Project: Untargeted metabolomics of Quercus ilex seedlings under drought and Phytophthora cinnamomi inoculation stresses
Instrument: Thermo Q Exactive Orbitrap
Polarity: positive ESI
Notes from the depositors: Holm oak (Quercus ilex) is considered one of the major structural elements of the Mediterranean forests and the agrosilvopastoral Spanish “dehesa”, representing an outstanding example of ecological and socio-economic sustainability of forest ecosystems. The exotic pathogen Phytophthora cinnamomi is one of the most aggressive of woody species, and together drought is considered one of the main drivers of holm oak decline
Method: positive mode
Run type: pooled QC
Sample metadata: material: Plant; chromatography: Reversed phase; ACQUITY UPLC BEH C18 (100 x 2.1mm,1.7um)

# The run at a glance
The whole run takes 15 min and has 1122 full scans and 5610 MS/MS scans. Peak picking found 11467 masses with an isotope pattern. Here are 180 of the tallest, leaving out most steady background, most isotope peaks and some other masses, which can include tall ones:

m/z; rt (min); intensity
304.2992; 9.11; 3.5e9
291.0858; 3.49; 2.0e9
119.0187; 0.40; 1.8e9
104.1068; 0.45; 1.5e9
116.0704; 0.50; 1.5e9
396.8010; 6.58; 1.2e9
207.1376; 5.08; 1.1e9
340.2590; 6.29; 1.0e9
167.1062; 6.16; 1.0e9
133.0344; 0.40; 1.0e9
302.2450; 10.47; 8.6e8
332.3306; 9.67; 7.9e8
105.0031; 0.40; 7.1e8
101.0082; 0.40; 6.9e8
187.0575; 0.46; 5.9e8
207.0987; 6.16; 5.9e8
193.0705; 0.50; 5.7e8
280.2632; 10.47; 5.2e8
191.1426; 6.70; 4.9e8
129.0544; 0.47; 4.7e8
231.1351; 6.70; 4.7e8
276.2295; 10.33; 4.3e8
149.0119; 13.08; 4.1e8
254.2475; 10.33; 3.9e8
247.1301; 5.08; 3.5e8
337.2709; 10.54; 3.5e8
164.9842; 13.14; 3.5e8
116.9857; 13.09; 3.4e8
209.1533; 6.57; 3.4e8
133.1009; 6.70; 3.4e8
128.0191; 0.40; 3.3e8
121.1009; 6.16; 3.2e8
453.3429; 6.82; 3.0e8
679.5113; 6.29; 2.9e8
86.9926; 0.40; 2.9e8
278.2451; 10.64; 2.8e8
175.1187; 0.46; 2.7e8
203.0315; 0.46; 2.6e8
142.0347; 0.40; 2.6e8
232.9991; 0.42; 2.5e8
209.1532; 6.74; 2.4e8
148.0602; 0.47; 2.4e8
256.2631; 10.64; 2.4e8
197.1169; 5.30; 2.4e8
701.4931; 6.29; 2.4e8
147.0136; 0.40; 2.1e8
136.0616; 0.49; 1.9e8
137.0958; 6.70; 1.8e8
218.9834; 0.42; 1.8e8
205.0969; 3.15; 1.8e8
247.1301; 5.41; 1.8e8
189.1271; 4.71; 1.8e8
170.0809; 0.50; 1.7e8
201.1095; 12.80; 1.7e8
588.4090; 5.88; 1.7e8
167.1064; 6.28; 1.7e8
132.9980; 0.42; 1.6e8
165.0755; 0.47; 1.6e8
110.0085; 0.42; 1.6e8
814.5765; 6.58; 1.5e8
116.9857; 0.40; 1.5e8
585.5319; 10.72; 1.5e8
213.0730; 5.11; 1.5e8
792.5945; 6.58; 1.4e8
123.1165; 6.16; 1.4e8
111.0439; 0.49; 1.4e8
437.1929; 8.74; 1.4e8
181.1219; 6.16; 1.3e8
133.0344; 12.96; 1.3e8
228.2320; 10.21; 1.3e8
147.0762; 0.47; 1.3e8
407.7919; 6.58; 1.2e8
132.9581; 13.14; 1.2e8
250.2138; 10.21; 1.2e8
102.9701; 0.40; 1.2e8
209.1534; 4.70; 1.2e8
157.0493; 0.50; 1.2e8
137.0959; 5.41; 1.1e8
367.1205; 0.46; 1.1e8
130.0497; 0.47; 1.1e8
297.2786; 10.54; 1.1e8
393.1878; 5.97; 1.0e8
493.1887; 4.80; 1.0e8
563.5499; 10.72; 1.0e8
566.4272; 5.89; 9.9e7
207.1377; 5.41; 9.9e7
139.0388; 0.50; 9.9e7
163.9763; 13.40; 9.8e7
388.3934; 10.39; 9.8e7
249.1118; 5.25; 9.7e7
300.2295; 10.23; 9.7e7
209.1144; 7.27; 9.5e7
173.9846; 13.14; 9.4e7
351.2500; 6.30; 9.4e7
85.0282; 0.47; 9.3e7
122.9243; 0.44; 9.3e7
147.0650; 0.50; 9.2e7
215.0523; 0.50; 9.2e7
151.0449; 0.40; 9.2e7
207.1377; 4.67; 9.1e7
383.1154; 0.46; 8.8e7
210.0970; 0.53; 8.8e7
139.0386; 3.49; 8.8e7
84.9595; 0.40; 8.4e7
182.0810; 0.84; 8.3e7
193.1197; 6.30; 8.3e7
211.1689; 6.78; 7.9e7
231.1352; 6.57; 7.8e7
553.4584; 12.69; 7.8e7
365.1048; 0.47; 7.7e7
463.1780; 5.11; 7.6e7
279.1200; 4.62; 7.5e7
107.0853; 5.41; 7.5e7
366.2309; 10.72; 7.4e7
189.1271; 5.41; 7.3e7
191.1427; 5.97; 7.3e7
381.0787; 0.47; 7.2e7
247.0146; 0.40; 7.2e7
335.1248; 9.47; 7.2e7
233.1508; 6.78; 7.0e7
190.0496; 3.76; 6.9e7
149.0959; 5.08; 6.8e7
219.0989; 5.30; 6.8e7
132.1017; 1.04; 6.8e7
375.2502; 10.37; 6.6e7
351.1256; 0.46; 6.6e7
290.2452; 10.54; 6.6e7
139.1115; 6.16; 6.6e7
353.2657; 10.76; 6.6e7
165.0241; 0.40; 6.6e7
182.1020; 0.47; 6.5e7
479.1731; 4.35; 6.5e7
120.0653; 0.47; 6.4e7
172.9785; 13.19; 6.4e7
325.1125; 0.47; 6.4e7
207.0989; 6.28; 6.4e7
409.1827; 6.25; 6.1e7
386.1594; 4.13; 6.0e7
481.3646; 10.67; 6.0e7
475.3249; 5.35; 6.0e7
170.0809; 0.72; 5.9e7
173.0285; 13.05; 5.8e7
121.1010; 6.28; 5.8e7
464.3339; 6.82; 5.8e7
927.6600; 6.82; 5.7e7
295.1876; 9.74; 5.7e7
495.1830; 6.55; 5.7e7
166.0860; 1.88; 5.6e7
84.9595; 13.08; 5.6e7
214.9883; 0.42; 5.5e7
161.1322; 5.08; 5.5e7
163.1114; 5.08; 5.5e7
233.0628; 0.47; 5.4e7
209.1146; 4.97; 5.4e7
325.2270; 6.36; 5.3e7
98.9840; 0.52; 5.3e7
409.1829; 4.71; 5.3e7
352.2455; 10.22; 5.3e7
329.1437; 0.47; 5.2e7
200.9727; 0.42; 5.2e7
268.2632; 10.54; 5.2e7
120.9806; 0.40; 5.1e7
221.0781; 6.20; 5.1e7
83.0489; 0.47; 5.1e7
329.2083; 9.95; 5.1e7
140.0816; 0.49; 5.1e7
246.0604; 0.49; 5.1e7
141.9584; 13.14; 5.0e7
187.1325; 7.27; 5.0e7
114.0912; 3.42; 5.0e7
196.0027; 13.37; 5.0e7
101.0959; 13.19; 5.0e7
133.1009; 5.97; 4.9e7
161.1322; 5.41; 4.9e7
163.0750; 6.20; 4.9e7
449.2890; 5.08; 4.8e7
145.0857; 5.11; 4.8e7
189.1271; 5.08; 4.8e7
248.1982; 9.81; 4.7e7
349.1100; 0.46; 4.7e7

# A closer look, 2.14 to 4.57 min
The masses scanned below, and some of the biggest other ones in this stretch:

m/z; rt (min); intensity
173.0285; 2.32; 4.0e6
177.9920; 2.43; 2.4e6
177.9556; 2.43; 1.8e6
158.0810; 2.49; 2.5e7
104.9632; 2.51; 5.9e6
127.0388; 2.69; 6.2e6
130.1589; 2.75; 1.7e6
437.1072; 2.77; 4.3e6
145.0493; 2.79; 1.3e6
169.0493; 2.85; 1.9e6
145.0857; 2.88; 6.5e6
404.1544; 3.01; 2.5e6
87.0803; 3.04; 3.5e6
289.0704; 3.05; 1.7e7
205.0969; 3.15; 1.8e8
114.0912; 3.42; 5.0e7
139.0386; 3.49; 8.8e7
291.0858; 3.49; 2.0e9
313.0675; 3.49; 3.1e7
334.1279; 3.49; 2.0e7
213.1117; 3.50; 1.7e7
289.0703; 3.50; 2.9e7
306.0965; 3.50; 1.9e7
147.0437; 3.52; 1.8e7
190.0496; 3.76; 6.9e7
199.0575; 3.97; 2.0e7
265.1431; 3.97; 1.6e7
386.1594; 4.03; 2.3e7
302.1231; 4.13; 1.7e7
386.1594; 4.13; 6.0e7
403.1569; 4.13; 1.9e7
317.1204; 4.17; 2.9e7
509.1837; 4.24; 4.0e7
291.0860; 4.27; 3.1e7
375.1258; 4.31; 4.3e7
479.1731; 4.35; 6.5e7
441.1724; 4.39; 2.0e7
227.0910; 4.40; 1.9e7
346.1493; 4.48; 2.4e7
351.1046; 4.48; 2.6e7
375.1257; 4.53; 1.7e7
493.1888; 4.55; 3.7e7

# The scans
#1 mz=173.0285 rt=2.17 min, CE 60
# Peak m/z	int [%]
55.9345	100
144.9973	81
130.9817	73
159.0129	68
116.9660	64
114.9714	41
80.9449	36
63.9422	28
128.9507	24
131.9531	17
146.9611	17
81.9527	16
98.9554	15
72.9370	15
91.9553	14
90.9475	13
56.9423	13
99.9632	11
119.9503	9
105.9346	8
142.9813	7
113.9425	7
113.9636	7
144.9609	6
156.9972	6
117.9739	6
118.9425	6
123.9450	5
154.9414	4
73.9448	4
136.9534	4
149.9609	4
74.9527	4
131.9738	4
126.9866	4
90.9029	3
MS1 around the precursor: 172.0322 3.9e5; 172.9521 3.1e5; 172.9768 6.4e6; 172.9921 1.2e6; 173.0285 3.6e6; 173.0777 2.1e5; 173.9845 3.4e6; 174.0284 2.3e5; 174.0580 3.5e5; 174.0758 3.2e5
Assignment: Likely inorganic or metal-containing ion. Confidence 0.80. The spectrum may be mixed.

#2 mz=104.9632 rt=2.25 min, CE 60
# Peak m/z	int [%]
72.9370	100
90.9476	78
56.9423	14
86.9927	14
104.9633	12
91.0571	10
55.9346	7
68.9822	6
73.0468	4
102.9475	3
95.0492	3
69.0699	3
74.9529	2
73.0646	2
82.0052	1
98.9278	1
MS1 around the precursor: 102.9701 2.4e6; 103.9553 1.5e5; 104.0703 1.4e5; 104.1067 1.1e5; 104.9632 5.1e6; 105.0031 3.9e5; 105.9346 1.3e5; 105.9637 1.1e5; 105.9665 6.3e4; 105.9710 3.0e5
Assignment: Likely inorganic or metal-containing ion. Confidence 0.80.

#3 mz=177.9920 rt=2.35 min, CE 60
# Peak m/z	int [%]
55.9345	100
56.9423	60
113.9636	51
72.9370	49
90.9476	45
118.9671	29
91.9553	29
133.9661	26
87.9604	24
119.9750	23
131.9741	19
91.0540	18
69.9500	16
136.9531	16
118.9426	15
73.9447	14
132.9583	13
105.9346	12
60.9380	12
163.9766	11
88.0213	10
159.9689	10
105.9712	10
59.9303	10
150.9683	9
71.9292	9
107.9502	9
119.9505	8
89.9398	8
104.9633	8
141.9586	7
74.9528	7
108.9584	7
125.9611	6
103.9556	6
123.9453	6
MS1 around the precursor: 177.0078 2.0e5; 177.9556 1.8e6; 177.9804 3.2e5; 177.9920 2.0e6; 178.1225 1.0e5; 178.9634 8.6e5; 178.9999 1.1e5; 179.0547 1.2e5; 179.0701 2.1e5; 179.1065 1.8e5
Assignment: Likely inorganic or metal-containing ion. Confidence 0.80. The spectrum may be mixed.

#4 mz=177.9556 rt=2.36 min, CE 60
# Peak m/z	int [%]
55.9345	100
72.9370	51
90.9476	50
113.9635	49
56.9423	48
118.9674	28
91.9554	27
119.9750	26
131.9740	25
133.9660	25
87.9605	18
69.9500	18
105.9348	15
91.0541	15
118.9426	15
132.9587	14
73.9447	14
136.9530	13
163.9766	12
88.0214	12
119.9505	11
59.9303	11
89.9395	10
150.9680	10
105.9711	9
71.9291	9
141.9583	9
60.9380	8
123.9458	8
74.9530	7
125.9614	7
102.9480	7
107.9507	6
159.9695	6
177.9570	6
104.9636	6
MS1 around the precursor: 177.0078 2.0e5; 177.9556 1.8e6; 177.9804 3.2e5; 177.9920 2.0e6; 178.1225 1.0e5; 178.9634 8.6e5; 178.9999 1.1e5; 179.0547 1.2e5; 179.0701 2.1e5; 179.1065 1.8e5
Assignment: Likely inorganic or metal-containing ion. Confidence 0.80. The spectrum may be mixed.

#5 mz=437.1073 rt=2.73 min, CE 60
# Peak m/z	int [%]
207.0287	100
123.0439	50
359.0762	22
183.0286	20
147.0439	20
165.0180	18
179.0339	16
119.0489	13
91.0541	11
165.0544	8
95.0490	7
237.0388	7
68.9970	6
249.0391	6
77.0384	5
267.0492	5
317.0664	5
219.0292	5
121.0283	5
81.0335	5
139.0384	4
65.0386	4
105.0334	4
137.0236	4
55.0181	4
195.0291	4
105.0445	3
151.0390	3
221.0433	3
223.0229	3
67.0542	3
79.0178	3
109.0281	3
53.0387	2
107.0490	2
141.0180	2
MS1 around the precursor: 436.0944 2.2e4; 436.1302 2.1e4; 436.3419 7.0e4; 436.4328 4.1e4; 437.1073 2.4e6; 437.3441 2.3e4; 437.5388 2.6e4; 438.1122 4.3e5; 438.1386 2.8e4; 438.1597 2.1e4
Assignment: Ion C20H21O11+, likely [M+H]+ of C20H20O11; structure open. Confidence 0.98.
Peaks: 68.9970 = C3HO2+; 77.0384 = C6H5+; 81.0335 = C5H5O+; 91.0541 = C7H7+; 95.0490 = C6H7O+; 119.0489 = C8H7O+; 121.0283 = C7H5O2+; 123.0439 = C7H7O2+; 139.0384 = C7H7O3+; 147.0439 = C9H7O2+; 165.0180 = C8H5O4+; 165.0544 = C9H9O3+; 179.0339 = C9H7O4+; 183.0286 = C8H7O5+; 207.0287 = C10H7O5+; 219.0292 = C11H7O5+; 237.0388 = C11H9O6+; 249.0391 = C12H9O6+; 267.0492 = C12H11O7+; 359.0762 = C18H15O8+ (C2H6O3 lost)

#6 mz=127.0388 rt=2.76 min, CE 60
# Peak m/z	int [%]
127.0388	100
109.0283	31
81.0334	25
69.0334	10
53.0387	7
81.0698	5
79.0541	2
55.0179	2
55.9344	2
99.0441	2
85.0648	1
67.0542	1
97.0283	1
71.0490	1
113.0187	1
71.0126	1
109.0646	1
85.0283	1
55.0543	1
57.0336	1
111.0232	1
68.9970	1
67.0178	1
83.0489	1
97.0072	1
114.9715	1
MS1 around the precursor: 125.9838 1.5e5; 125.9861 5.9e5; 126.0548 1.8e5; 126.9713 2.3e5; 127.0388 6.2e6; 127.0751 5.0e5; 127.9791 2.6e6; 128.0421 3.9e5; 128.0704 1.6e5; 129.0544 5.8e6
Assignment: The ion is C6H7O3+. Confidence 1.00.
Peaks: 53.0387 = C4H5+ (C2H2O3 lost); 55.0179 = C3H3O+ (C3H4O2 lost); 69.0334 = C4H5O+ (C2H2O2 lost); 81.0334 = C5H5O+ (CH2O2 lost); 97.0283 = C5H5O2+ (CH2O lost); 99.0441 = C5H7O2+ (CO lost); 109.0283 = C6H5O2+ (H2O lost); 127.0388 = C6H7O3+ precursor

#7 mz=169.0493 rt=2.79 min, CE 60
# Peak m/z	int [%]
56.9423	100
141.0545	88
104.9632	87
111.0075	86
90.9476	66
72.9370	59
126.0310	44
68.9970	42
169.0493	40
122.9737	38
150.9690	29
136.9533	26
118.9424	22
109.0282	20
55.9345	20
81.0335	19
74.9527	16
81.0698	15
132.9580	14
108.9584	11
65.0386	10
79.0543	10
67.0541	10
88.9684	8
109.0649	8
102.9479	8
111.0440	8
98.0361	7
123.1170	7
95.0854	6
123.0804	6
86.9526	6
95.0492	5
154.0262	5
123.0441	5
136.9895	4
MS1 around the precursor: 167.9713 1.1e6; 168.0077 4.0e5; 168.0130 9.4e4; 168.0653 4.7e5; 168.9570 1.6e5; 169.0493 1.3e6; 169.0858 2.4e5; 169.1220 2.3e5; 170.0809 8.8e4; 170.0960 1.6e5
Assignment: Ion C8H9O4+, likely [M+H]+ of C8H8O4; structure open. Some main peaks are unassigned, so the spectrum may be mixed.

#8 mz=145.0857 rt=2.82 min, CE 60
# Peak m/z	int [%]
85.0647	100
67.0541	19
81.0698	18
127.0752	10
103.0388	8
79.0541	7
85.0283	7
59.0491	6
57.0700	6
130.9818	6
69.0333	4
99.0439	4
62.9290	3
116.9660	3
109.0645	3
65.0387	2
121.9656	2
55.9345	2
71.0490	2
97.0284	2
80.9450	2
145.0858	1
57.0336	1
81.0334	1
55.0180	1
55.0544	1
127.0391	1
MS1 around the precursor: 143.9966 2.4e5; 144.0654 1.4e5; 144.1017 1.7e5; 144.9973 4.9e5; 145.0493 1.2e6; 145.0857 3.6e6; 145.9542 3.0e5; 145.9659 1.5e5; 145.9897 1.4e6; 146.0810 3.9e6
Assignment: Ion C7H13O3+, likely [M+H]+ of C7H12O3; structure open. Confidence 0.90.
Peaks: 57.0700 = C4H9+ (C3H4O3 lost); 59.0491 = C3H7O+ (C4H6O2 lost); 67.0541 = C5H7+ (C2H6O3 lost); 69.0333 = C4H5O+ (C3H8O2 lost); 79.0541 = C6H7+; 81.0698 = C6H9+ (CH2O2 + H2O lost); 85.0283 = C4H5O2+ (C3H8O lost); 85.0647 = C5H9O+ (C2H4O2 lost); 103.0388 = C4H7O3+ (C3H6 lost); 127.0752 = C7H11O2+ (H2O lost); 145.0858 = C7H13O3+ precursor

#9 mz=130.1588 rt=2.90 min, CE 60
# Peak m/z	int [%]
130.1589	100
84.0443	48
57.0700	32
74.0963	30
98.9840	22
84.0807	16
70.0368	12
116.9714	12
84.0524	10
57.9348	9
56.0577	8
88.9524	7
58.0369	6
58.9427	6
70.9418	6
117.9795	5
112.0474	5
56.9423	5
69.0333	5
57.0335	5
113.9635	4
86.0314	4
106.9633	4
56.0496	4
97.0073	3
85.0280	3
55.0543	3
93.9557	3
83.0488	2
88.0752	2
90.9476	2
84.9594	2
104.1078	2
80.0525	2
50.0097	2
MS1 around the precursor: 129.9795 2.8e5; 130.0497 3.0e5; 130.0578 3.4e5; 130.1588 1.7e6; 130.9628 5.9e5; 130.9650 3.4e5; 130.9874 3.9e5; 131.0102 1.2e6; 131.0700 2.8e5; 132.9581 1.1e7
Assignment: Ion formula probably C8H20N+.

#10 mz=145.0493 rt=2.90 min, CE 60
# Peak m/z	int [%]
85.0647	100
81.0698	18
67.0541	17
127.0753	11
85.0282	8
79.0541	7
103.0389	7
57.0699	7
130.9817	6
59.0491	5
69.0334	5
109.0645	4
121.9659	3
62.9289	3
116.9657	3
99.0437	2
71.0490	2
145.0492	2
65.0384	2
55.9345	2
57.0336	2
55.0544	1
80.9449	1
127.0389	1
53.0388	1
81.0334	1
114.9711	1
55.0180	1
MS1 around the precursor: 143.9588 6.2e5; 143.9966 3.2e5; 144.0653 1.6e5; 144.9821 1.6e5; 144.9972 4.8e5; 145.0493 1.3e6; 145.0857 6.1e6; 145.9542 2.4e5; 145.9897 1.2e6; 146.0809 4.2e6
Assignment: The ion is C6H9O4+. Confidence 0.99.
Peaks: 57.0699 = C4H9+ (C2O4 lost); 59.0491 = C3H7O+ (C3H2O3 lost); 67.0541 = C5H7+ (CH2O4 lost); 69.0334 = C4H5O+ (C2H4O3 lost); 85.0282 = C4H5O2+ (C2H4O2 lost); 103.0389 = C4H7O3+ (C2H2O lost); 145.0492 = C6H9O4+ precursor

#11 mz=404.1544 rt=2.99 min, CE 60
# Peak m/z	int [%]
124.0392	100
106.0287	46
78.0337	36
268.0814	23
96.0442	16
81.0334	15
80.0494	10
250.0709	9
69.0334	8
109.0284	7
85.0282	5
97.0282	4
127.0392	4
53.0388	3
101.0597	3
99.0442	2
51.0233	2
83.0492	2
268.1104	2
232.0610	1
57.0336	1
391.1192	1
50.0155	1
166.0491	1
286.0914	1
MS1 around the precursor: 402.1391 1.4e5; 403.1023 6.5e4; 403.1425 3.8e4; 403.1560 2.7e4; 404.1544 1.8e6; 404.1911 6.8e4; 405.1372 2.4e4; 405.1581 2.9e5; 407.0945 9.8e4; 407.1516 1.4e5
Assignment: The ion is C17H26NO10+. Confidence 0.98.
Peaks: 69.0334 = C4H5O+; 78.0337 = C5H4N+; 80.0494 = C5H6N+; 81.0334 = C5H5O+; 85.0282 = C4H5O2+; 96.0442 = C5H6NO+; 97.0282 = C5H5O2+; 106.0287 = C6H4NO+; 109.0284 = C6H5O2+; 124.0392 = C6H6NO2+; 127.0392 = C6H7O3+; 268.0814 = C12H14NO6+

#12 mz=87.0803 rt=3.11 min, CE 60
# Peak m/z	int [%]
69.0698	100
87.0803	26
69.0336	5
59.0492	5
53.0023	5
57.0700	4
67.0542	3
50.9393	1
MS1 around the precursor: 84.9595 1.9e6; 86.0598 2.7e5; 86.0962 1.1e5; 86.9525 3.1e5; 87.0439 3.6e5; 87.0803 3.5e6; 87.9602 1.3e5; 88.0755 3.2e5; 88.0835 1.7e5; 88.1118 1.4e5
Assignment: Ion C5H11O+, likely [M+H]+ of C5H10O; structure open. Confidence 0.99.
Peaks: 57.0700 = C4H9+ (CH2O lost); 59.0492 = C3H7O+ (C2H4 lost); 69.0698 = C5H9+ (H2O lost); 87.0803 = C5H11O+ precursor
Chance of each structure for C5H10O [M+H]+: Cyclopentanol, OC1CCCC1: 0.25; 2-Methyltetrahydrofuran, CC1CCCO1: 0.05; Isoprenol, C=C(C)CCO: 0.04; Tetrahydropyran, C1CCOCC1: 0.03; not listed: 0.63

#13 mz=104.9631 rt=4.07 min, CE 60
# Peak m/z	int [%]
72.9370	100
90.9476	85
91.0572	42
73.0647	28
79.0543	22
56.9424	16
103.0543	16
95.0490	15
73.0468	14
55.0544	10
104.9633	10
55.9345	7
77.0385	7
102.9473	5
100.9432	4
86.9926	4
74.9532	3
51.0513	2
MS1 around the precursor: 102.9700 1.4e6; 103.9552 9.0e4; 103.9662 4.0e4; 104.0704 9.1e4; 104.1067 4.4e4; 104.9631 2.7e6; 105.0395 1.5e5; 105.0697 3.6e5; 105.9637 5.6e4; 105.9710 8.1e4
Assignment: Reads as iron adduct ion (FeCH5O2+). Confidence 0.97.

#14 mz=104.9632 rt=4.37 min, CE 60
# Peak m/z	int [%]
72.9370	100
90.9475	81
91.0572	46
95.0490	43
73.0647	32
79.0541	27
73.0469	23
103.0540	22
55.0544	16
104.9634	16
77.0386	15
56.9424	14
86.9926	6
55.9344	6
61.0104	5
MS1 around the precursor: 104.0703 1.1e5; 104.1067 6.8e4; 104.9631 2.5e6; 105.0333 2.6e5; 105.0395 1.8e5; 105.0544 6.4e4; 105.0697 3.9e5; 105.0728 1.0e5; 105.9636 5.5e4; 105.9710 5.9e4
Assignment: Reads as iron adduct ion (FeCH5O2+). Confidence 0.97.

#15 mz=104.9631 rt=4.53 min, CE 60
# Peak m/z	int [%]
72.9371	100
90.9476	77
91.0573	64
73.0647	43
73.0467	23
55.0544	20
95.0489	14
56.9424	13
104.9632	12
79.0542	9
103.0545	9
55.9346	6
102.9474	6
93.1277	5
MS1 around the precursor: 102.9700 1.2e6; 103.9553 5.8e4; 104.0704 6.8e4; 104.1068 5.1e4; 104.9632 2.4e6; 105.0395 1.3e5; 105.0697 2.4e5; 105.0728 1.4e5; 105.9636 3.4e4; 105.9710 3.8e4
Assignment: Reads as iron adduct ion (FeCH5O2+). Confidence 0.97.

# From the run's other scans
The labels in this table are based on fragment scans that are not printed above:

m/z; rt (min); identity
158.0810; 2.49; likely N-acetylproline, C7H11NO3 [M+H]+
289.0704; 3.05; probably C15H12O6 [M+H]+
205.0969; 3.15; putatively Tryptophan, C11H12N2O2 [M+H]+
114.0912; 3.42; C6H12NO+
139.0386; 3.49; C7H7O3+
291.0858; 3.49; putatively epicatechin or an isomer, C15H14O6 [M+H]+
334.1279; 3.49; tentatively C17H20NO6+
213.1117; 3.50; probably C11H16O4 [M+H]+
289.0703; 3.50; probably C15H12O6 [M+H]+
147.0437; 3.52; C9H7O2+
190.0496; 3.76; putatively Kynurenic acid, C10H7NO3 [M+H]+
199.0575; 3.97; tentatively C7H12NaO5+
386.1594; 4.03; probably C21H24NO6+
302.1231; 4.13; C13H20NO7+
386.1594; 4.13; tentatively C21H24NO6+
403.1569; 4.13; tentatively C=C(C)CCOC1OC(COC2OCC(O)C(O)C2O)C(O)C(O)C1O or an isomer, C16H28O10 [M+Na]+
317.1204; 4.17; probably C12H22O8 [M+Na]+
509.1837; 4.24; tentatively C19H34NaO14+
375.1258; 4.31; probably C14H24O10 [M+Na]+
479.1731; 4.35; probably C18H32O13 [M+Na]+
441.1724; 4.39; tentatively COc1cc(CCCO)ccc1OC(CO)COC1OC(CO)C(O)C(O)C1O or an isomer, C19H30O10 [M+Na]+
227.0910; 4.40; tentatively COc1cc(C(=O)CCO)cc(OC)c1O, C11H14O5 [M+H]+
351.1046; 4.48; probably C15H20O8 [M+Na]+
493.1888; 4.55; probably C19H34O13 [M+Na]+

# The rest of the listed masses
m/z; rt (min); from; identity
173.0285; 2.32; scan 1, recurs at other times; probably an inorganic or metal-containing ion (perhaps background, or a peak's tail)
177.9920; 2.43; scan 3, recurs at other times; probably an inorganic or metal-containing ion (perhaps background, or a peak's tail)
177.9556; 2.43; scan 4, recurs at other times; probably an inorganic or metal-containing ion (perhaps background, or a peak's tail)
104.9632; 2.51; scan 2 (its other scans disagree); probably an inorganic or metal-containing ion
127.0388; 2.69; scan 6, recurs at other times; C6H7O3+ (perhaps background, or a peak's tail)
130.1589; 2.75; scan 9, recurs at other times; tentatively C8H20N+ (perhaps background, or a peak's tail)
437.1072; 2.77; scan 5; probably C20H20O11 [M+H]+
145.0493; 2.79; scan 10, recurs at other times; C6H9O4+ (perhaps background, or a peak's tail)
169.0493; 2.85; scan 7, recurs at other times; probably C8H8O4 [M+H]+ (the spectrum may be mixed) (perhaps background, or a peak's tail)
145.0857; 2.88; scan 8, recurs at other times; probably C7H12O3 [M+H]+ (perhaps background, or a peak's tail)
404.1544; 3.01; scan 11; C17H26NO10+
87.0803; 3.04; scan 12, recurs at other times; probably C5H10O [M+H]+ (perhaps background, or a peak's tail)
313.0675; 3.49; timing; probably [M+Na]+ of the molecule that gives 291.0858 (putatively epicatechin or an isomer)
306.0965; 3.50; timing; probably [M+NH4]+ of the molecule that gives 289.0703 (C15H12O6)
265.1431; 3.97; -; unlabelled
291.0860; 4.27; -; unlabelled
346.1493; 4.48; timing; probably [M+NH4]+ of the molecule that gives 351.1046 (C15H20O8)
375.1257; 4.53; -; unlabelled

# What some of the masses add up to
- At 3.49 min, 2 masses probably come from one molecule, putatively epicatechin or an isomer (C15H14O6): 291.0858 [M+H]+ and 313.0675 [M+Na]+.
- At 3.50 min, 2 masses probably come from one molecule, C15H12O6: 289.0703 [M+H]+ and 306.0965 [M+NH4]+.
- At 4.48 min, 2 masses probably come from one molecule, C15H20O8: 351.1046 [M+Na]+ and 346.1493 [M+NH4]+.